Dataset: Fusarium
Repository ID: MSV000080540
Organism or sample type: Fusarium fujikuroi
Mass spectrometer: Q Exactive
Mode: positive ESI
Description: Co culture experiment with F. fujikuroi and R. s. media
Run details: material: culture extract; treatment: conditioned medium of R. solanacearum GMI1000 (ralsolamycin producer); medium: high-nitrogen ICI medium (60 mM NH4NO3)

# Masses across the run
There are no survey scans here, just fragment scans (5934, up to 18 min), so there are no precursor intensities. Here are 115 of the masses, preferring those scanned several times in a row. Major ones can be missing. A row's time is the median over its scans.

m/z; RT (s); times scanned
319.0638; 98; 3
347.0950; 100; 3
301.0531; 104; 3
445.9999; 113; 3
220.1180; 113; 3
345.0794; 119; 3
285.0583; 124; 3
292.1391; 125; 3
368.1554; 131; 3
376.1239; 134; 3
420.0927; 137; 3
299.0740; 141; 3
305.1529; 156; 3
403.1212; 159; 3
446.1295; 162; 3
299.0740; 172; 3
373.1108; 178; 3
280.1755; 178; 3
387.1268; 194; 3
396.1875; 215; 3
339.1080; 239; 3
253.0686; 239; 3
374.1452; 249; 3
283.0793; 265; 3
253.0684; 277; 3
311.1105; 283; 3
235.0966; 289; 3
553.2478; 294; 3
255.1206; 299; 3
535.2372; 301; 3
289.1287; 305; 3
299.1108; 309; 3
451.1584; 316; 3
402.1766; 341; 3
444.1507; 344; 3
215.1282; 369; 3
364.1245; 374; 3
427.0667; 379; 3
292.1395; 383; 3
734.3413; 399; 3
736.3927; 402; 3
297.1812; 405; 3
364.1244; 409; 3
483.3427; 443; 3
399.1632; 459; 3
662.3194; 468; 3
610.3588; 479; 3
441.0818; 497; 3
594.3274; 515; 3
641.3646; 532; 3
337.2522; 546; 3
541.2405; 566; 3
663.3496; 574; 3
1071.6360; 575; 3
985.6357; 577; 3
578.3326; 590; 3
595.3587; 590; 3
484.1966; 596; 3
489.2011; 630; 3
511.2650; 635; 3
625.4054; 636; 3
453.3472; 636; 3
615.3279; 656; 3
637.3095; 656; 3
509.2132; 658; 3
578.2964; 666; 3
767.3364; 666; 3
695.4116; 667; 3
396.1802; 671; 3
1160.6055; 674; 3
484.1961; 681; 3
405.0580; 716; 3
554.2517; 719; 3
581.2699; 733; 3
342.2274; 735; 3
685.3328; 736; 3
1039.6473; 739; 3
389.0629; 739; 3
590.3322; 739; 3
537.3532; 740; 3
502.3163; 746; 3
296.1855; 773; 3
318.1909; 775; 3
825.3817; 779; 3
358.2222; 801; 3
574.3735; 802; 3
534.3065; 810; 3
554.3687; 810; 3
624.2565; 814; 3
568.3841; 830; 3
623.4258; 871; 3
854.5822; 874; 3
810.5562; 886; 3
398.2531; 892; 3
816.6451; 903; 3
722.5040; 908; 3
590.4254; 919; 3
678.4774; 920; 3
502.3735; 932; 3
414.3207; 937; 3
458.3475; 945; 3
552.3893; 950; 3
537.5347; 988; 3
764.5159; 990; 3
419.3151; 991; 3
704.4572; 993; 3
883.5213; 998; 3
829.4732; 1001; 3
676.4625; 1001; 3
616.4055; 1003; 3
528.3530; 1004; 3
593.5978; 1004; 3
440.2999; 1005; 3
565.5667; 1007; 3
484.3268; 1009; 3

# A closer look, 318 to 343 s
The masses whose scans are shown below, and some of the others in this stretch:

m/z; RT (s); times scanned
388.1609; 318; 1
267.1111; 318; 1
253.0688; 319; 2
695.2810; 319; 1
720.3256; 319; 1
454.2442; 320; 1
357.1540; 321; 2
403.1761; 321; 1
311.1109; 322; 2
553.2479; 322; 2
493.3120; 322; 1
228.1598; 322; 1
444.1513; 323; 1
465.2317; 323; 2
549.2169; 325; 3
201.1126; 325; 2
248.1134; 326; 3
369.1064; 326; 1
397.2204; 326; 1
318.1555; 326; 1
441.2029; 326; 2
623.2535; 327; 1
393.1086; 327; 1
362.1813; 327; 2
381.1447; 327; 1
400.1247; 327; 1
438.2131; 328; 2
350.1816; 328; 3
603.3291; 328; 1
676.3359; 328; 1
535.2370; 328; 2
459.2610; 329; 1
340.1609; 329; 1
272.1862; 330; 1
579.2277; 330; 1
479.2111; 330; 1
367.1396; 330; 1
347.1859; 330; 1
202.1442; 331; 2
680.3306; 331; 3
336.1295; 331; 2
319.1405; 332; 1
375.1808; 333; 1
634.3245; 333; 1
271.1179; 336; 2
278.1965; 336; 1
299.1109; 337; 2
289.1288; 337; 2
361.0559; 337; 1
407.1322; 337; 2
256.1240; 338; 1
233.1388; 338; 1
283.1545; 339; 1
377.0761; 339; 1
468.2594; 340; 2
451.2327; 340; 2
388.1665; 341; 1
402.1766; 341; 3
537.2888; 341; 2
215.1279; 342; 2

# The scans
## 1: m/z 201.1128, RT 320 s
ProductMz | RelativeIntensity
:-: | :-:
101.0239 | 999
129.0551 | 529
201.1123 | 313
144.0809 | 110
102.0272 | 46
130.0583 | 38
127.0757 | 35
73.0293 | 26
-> The ion is C10H17O4+.
Peaks:
101.0239 C4H5O3+ (loss of C6H12O)
129.0551 C6H9O3+ (loss of C4H8O)
201.1123 C10H17O4+ (precursor)

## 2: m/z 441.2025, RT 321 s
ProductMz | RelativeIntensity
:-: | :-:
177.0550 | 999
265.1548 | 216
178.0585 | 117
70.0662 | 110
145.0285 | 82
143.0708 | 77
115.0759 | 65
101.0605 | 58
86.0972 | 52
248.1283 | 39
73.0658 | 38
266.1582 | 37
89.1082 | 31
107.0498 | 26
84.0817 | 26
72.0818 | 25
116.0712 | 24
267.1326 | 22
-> C24H28N2O6, [M+H]+: Diferuloyl putrescine or an isomer (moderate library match). COc1cc(C=CC(=O)NCCCCNC(=O)C=Cc2ccc(O)c(OC)c2)ccc1O. Belongs to Benzenoids > Phenols.
Peaks:
145.0285 C9H5O2+
177.0550 C10H9O3+
248.1283 C14H18NO3+ (loss of C10H11NO3)
265.1548 C14H21N2O3+ (loss of C10H8O3)

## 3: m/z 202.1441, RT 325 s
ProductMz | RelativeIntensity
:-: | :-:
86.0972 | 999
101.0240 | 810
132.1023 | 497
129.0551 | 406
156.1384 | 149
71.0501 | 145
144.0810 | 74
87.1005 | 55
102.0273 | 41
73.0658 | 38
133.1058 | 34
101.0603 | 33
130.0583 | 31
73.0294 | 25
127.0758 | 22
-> C10H20NO3+; most likely C10H19NO3 as [M+H]+. No structure assigned. Likely class: Carboxylic acids and derivatives.
Peaks:
71.0501 C4H7O+ (loss of C6H13NO2)
86.0972 C5H12N+ (loss of C5H8O3)
101.0240 C4H5O3+ (loss of C6H15N)
129.0551 C6H9O3+ (loss of C4H11N)
132.1023 C6H14NO2+ (loss of C4H6O)
156.1384 C9H18NO+ (loss of CH2O2)

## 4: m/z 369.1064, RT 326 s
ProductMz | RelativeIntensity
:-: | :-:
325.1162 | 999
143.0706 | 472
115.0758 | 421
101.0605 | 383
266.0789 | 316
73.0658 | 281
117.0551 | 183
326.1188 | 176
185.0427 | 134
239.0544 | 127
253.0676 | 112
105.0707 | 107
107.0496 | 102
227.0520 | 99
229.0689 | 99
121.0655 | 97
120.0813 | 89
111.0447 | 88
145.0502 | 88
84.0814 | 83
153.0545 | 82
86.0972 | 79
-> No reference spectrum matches. Formula: undetermined. Small ions: 145.0502 C6H9O4+, 121.0655 C8H9O+, 120.0813 C8H10N+, 117.0551 C5H9O3+, 115.0758 C6H11O2+, 111.0447 C6H7O2+, 107.0496 C7H7O+, 105.0707 C8H9+, 101.0605 C5H9O2+, 86.0972 C5H12N+, 84.0814 C5H10N+.

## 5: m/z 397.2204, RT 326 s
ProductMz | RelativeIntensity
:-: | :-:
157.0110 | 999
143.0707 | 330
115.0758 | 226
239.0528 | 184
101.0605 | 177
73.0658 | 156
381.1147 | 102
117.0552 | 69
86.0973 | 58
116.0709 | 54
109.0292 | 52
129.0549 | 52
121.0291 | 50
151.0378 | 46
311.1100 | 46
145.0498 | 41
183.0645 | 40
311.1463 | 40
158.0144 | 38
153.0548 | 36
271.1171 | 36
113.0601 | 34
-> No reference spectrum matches. Formula: undetermined. Small ions: 129.0549 C6H9O3+, 117.0552 C5H9O3+, 116.0709 C5H10NO2+, 115.0758 C6H11O2+, 109.0292 C6H5O2+, 101.0605 C5H9O2+, 86.0973 C5H12N+.

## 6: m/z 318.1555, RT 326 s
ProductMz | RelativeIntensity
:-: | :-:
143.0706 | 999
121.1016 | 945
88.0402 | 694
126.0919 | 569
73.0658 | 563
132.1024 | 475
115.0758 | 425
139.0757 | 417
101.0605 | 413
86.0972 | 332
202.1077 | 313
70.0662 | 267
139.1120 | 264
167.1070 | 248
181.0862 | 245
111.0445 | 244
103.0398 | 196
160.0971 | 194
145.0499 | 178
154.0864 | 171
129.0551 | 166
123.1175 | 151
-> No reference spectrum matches. Candidate ion formulas, none certain: C14H24NO7+, score 0.35. Mass differences fit C8H13NO5 to 115.0758. Small ions: 139.1120 C9H15O+, 132.1024 C6H14NO2+, 129.0551 C6H9O3+, 126.0919 C7H12NO+, 123.1175 C9H15+, 121.1016 C9H13+, 115.0758 C6H11O2+, 111.0445 C6H7O2+, 103.0398 C4H7O3+, 101.0605 C5H9O2+, 88.0402 C3H6NO2+, 86.0972 C5H12N+. Commonly read as 86.0972 (leucine or isoleucine immonium), though other structures fit.

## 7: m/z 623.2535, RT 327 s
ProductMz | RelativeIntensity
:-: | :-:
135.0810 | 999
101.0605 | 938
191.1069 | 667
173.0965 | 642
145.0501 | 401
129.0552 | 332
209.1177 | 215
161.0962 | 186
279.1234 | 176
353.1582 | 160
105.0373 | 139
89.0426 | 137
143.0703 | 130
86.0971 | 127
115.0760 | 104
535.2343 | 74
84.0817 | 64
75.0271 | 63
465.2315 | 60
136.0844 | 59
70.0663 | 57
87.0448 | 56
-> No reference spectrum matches. Formula: undetermined. Small ions: 145.0501 C6H9O4+, 135.0810 C9H11O+, 129.0552 C6H9O3+, 115.0760 C6H11O2+, 101.0605 C5H9O2+, 87.0448 C4H7O2+, 86.0971 C5H12N+, 84.0817 C5H10N+.

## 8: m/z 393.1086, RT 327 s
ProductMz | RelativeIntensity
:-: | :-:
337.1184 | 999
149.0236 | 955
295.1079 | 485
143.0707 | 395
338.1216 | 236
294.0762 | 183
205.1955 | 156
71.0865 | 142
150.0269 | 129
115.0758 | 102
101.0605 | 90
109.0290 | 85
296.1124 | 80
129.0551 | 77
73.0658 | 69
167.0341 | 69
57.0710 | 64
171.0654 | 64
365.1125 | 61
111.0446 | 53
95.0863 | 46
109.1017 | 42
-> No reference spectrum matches. Candidate ion formulas, none certain: C19H19F2N2O3S+, score 0.13. Small ions: 129.0551 C6H9O3+, 115.0758 C6H11O2+, 111.0446 C6H7O2+, 109.0290 C6H5O2+, 101.0605 C5H9O2+.

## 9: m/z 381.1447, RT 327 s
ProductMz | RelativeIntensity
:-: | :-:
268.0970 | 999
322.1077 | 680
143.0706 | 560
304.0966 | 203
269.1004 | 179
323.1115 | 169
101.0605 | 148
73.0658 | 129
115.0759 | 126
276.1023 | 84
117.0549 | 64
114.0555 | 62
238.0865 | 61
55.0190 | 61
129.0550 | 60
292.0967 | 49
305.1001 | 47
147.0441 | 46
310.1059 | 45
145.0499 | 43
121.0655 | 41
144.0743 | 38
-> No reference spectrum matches. Candidate ion formulas, none certain: C21H21N2O5+, score 0.32. Small ions: 129.0550 C6H9O3+, 117.0549 C5H9O3+, 115.0759 C6H11O2+, 114.0555 C5H8NO2+, 101.0605 C5H9O2+.

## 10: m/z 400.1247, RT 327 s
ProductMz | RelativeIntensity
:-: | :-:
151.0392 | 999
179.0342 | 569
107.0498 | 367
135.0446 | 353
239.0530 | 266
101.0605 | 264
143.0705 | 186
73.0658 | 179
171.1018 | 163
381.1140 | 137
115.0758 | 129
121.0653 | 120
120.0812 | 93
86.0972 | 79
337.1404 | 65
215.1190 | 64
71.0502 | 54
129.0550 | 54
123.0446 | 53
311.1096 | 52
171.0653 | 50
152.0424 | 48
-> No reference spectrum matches. Formula: undetermined. Small ions: 129.0550 C6H9O3+, 123.0446 C7H7O2+, 121.0653 C8H9O+, 120.0812 C8H10N+, 115.0758 C6H11O2+, 107.0498 C7H7O+, 101.0605 C5H9O2+, 86.0972 C5H12N+.

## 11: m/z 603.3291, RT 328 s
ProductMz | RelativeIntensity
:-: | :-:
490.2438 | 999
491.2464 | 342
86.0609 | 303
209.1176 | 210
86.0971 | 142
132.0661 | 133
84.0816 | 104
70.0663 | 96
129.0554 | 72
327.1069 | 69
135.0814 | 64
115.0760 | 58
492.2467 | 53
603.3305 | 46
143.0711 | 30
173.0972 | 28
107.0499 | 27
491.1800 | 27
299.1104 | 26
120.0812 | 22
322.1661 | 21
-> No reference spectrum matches. Formula: undetermined. Small ions: 135.0814 C9H11O+, 132.0661 C5H10NO3+, 129.0554 C6H9O3+, 115.0760 C6H11O2+, 86.0971 C5H12N+, 86.0609 C4H8NO+, 84.0816 C5H10N+.

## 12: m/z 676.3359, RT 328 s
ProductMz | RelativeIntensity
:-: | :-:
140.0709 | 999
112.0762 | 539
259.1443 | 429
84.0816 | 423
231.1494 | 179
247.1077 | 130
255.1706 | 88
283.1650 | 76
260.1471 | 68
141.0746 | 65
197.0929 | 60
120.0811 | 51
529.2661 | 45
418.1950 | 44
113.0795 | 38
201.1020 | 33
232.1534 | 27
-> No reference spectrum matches. Formula: undetermined. Small ions: 140.0709 C7H10NO2+, 120.0811 C8H10N+, 112.0762 C6H10NO+, 84.0816 C5H10N+. Commonly read as 84.0816 (lysine or pipecolate immonium), though other structures fit.

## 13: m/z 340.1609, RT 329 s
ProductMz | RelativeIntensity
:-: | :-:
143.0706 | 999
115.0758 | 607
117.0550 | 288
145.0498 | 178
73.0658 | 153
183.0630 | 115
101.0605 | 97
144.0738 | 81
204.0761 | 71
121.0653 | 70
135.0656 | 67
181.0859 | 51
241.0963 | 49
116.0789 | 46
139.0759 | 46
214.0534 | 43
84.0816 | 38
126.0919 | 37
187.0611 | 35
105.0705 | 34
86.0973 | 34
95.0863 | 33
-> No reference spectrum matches. Candidate ion formulas, none certain: C13H26NO9+, score 0.09. Small ions: 121.0653 C8H9O+, 117.0550 C5H9O3+, 115.0758 C6H11O2+, 101.0605 C5H9O2+.

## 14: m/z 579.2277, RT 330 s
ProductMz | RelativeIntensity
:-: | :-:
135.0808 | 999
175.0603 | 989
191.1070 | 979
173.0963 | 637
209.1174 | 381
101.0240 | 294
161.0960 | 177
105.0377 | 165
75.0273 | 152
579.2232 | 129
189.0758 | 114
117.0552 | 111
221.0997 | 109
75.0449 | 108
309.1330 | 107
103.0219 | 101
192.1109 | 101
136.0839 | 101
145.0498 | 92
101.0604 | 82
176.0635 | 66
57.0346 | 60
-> Tentative composition C25H39O15+.
Peaks:
57.0346 C3H5O+
75.0449 C3H7O2+
101.0240 C4H5O3+
101.0604 C5H9O2+
117.0552 C5H9O3+
135.0808 C9H11O+
145.0498 C6H9O4+
161.0960 C11H13O+
173.0963 C12H13O+
175.0603 C7H11O5+
189.0758 C8H13O5+
191.1070 C12H15O2+
209.1174 C12H17O3+
309.1330 C16H21O6+

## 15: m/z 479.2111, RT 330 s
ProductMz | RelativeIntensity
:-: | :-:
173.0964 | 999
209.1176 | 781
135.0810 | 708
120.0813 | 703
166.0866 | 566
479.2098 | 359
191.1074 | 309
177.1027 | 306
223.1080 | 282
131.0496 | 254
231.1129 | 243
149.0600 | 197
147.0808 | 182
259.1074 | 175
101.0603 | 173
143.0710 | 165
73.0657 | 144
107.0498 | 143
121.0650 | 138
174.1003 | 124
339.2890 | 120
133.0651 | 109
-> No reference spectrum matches. Formula: undetermined. Small ions: 135.0810 C9H11O+, 121.0650 C8H9O+, 120.0813 C8H10N+, 107.0498 C7H7O+, 101.0603 C5H9O2+, 73.0657 C4H9O+. Commonly read as 120.0813 (phenylalanine immonium), though other structures fit.

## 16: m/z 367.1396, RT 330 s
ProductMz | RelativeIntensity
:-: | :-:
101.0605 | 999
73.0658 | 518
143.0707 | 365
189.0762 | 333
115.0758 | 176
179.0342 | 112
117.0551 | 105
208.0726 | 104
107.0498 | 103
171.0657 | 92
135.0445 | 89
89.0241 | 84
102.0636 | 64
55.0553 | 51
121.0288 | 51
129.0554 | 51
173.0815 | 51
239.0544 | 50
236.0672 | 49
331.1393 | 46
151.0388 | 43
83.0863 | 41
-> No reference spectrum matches. Formula: undetermined. Small ions: 129.0554 C6H9O3+, 117.0551 C5H9O3+, 115.0758 C6H11O2+, 107.0498 C7H7O+, 101.0605 C5H9O2+, 89.0241 C3H5O3+.

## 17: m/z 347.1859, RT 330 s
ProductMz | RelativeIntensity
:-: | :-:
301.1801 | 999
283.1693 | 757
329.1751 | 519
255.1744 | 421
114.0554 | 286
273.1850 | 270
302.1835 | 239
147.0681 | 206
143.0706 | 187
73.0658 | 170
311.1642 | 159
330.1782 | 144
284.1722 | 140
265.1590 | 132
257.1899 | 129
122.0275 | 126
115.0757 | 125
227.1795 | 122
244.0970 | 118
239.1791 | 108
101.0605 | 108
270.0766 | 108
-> C20H27O5+; most likely C20H26O5 as [M+H]+. No structure assigned.
Peaks:
73.0658 C4H9O+
101.0605 C5H9O2+
115.0757 C6H11O2+
227.1795 C17H23+ (loss of C3H4O5)
255.1744 C18H23O+ (loss of C2H4O4)
257.1899 C18H25O+ (loss of C2H2O4)
265.1590 C19H21O+
273.1850 C18H25O2+ (loss of C2H2O3)
283.1693 C19H23O2+ (loss of CH2O2 + H2O)
301.1801 C19H25O3+ (loss of CH2O2)
311.1642 C20H23O3+ (loss of 2 H2O)
329.1751 C20H25O4+ (loss of H2O)

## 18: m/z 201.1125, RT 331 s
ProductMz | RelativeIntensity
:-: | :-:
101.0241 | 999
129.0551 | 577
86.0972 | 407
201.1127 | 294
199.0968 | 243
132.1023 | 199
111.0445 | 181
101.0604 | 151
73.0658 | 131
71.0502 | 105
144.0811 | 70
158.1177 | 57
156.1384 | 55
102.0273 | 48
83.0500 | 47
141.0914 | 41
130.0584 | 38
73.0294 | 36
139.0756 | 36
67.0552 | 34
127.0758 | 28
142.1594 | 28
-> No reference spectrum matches. Formula: undetermined. Small ions: 144.0811 C10H10N+, 132.1023 C6H14NO2+, 129.0551 C6H9O3+, 111.0445 C6H7O2+, 101.0604 C5H9O2+, 101.0241 C4H5O3+.

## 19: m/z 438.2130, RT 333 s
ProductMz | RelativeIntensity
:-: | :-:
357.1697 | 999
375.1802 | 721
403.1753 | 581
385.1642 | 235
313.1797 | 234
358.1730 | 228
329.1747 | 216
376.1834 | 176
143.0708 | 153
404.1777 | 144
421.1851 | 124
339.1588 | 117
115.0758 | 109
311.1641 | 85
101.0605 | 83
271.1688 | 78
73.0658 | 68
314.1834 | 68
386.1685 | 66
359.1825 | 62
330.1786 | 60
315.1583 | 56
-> Tentative composition C22H32NO8+.
Chance of each structure for C22H28O8 [M+NH4]+:
Castaneiolide, CCCCCC1CC2=C(C(=O)OC2=O)C(O)C(O)(CCCC)CC2=C1C(=O)OC2=O 10%
CCCCCC1CC2=C(C(=O)OC2=O)C(O)C(O)C(CCCC)C2=C1C(=O)OC2=O 6%
none of these 84%
Peaks:
73.0658 C4H9O+
101.0605 C5H9O2+
115.0758 C6H11O2+
311.1641 C20H23O3+
313.1797 C20H25O3+ (loss of C2H7NO5)
329.1747 C20H25O4+ (loss of C2H7NO4)
339.1588 C21H23O4+
357.1697 C21H25O5+
375.1802 C21H27O6+ (loss of CH5NO2)
385.1642 C22H25O6+ (loss of 2 H2O + NH3)
403.1753 C22H27O7+ (loss of H2O + NH3)

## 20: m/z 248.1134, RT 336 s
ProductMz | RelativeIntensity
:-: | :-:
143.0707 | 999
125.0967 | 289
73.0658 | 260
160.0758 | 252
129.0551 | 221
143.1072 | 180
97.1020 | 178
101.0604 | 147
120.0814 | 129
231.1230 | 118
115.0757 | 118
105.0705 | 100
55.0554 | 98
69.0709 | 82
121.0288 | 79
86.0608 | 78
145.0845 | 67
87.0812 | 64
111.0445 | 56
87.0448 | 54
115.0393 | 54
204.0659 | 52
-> Tentative composition C10H18NO6+. A better scan would help confirm this.
Peaks:
69.0709 C5H9+ (loss of C5H9NO6)
73.0658 C4H9O+ (loss of C6H9NO5)
86.0608 C4H8NO+ (loss of C6H10O5)
87.0448 C4H7O2+ (loss of C6H11NO4)
87.0812 C5H11O+ (loss of C5H7NO5)
97.1020 C7H13+ (loss of C3H5NO6)
101.0604 C5H9O2+ (loss of C5H9NO4)
105.0705 C8H9+
111.0445 C6H7O2+ (loss of C4H11NO4)
115.0393 C5H7O3+ (loss of C5H11NO3)
115.0757 C6H11O2+ (loss of C4H7NO4)
120.0814 C8H10N+
121.0288 C7H5O2+
125.0967 C8H13O+ (loss of C2H5NO5)
129.0551 C6H9O3+ (loss of C4H9NO3)
143.1072 C8H15O2+ (loss of C2H3NO4)

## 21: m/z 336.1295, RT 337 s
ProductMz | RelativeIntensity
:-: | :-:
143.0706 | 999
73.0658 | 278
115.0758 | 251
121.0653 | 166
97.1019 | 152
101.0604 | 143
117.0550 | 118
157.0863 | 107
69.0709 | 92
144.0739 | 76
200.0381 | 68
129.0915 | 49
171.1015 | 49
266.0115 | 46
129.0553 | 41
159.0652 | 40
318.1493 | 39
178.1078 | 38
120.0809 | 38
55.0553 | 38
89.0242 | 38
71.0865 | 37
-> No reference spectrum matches. Candidate ion formulas, none certain: C13H22NO9+, score 0.29; C14H26NO4S2+, score 0.10. Small ions: 157.0863 C8H13O3+, 121.0653 C8H9O+, 117.0550 C5H9O3+, 115.0758 C6H11O2+, 101.0604 C5H9O2+, 97.1019 C7H13+.

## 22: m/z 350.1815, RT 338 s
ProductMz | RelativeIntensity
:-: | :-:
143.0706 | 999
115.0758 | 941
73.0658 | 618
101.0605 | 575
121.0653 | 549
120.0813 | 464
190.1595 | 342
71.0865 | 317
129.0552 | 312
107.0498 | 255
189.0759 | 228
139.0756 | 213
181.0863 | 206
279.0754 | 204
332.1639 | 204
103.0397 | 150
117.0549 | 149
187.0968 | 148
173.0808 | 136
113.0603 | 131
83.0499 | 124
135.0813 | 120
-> Tentative composition C15H28NO8+.
Peaks:
71.0865 C5H11+
73.0658 C4H9O+
83.0499 C5H7O+
101.0605 C5H9O2+
103.0397 C4H7O3+
107.0498 C7H7O+
113.0603 C6H9O2+
115.0758 C6H11O2+
117.0549 C5H9O3+
121.0653 C8H9O+
129.0552 C6H9O3+
135.0813 C9H11O+
139.0756 C8H11O2+
173.0808 C8H13O4+ (loss of C7H15NO4)
181.0863 C10H13O3+
187.0968 C9H15O4+ (loss of C6H13NO4)
189.0759 C8H13O5+ (loss of C7H15NO3)
190.1595 C13H20N+

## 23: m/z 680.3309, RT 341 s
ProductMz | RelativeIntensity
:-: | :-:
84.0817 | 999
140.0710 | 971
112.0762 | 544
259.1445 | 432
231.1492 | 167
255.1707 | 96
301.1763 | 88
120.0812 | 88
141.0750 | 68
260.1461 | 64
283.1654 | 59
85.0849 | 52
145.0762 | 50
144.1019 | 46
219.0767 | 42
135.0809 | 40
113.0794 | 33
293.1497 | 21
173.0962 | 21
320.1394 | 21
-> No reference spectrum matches. Formula: undetermined. Small ions: 145.0762 C9H9N2+, 140.0710 C7H10NO2+, 120.0812 C8H10N+, 112.0762 C6H10NO+, 84.0817 C5H10N+. Commonly read as 84.0817 (lysine or pipecolate immonium), though other structures fit.

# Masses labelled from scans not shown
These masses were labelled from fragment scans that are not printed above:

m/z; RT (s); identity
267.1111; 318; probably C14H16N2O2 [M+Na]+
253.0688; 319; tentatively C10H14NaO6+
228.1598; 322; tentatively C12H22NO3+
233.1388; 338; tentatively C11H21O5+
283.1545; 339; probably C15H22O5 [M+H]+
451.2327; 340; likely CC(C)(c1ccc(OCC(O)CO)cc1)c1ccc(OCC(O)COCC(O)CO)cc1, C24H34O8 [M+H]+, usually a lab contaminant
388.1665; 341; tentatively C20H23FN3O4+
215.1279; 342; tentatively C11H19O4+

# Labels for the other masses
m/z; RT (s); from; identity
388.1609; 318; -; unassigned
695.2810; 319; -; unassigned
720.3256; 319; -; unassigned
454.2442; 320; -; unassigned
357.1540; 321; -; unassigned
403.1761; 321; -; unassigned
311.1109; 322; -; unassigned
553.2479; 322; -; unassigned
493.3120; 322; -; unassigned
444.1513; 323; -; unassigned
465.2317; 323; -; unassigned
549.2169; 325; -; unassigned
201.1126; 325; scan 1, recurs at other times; C10H17O4+ (perhaps background, or a peak's tail)
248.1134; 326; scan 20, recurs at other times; tentatively C10H18NO6+ (perhaps background, or a peak's tail)
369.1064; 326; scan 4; unassigned
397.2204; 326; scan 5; unassigned
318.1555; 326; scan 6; unassigned
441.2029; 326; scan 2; tentatively Diferuloyl putrescine or an isomer, C24H28N2O6 [M+H]+
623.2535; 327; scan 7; unassigned
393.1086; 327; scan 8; unassigned
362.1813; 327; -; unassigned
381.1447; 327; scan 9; unassigned
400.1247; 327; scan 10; unassigned
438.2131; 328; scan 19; tentatively C22H32NO8+
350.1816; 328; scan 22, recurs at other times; tentatively C15H28NO8+ (perhaps background, or a peak's tail)
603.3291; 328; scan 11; unassigned
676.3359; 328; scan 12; unassigned
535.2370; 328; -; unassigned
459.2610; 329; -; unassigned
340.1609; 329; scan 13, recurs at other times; unassigned (perhaps background, or a peak's tail)
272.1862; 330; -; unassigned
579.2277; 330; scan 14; tentatively C25H39O15+
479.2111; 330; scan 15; unassigned
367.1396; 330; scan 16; unassigned
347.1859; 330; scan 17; probably C20H26O5 [M+H]+
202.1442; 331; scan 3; probably C10H19NO3 [M+H]+
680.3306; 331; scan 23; unassigned
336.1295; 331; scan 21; unassigned
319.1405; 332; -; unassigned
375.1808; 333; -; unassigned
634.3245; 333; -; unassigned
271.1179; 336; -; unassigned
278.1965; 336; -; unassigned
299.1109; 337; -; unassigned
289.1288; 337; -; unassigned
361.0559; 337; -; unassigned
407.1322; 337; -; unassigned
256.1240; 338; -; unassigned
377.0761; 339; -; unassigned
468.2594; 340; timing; probably [M+NH4]+ of the molecule that gives 451.2327 (C24H34O8), usually a lab contaminant
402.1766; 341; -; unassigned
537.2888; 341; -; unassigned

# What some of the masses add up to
- At 340 s, 2 masses probably come from one molecule, likely CC(C)(c1ccc(OCC(O)CO)cc1)c1ccc(OCC(O)COCC(O)CO)cc1 (C24H34O8), usually a lab contaminant: 451.2327 [M+H]+ and 468.2594 [M+NH4]+.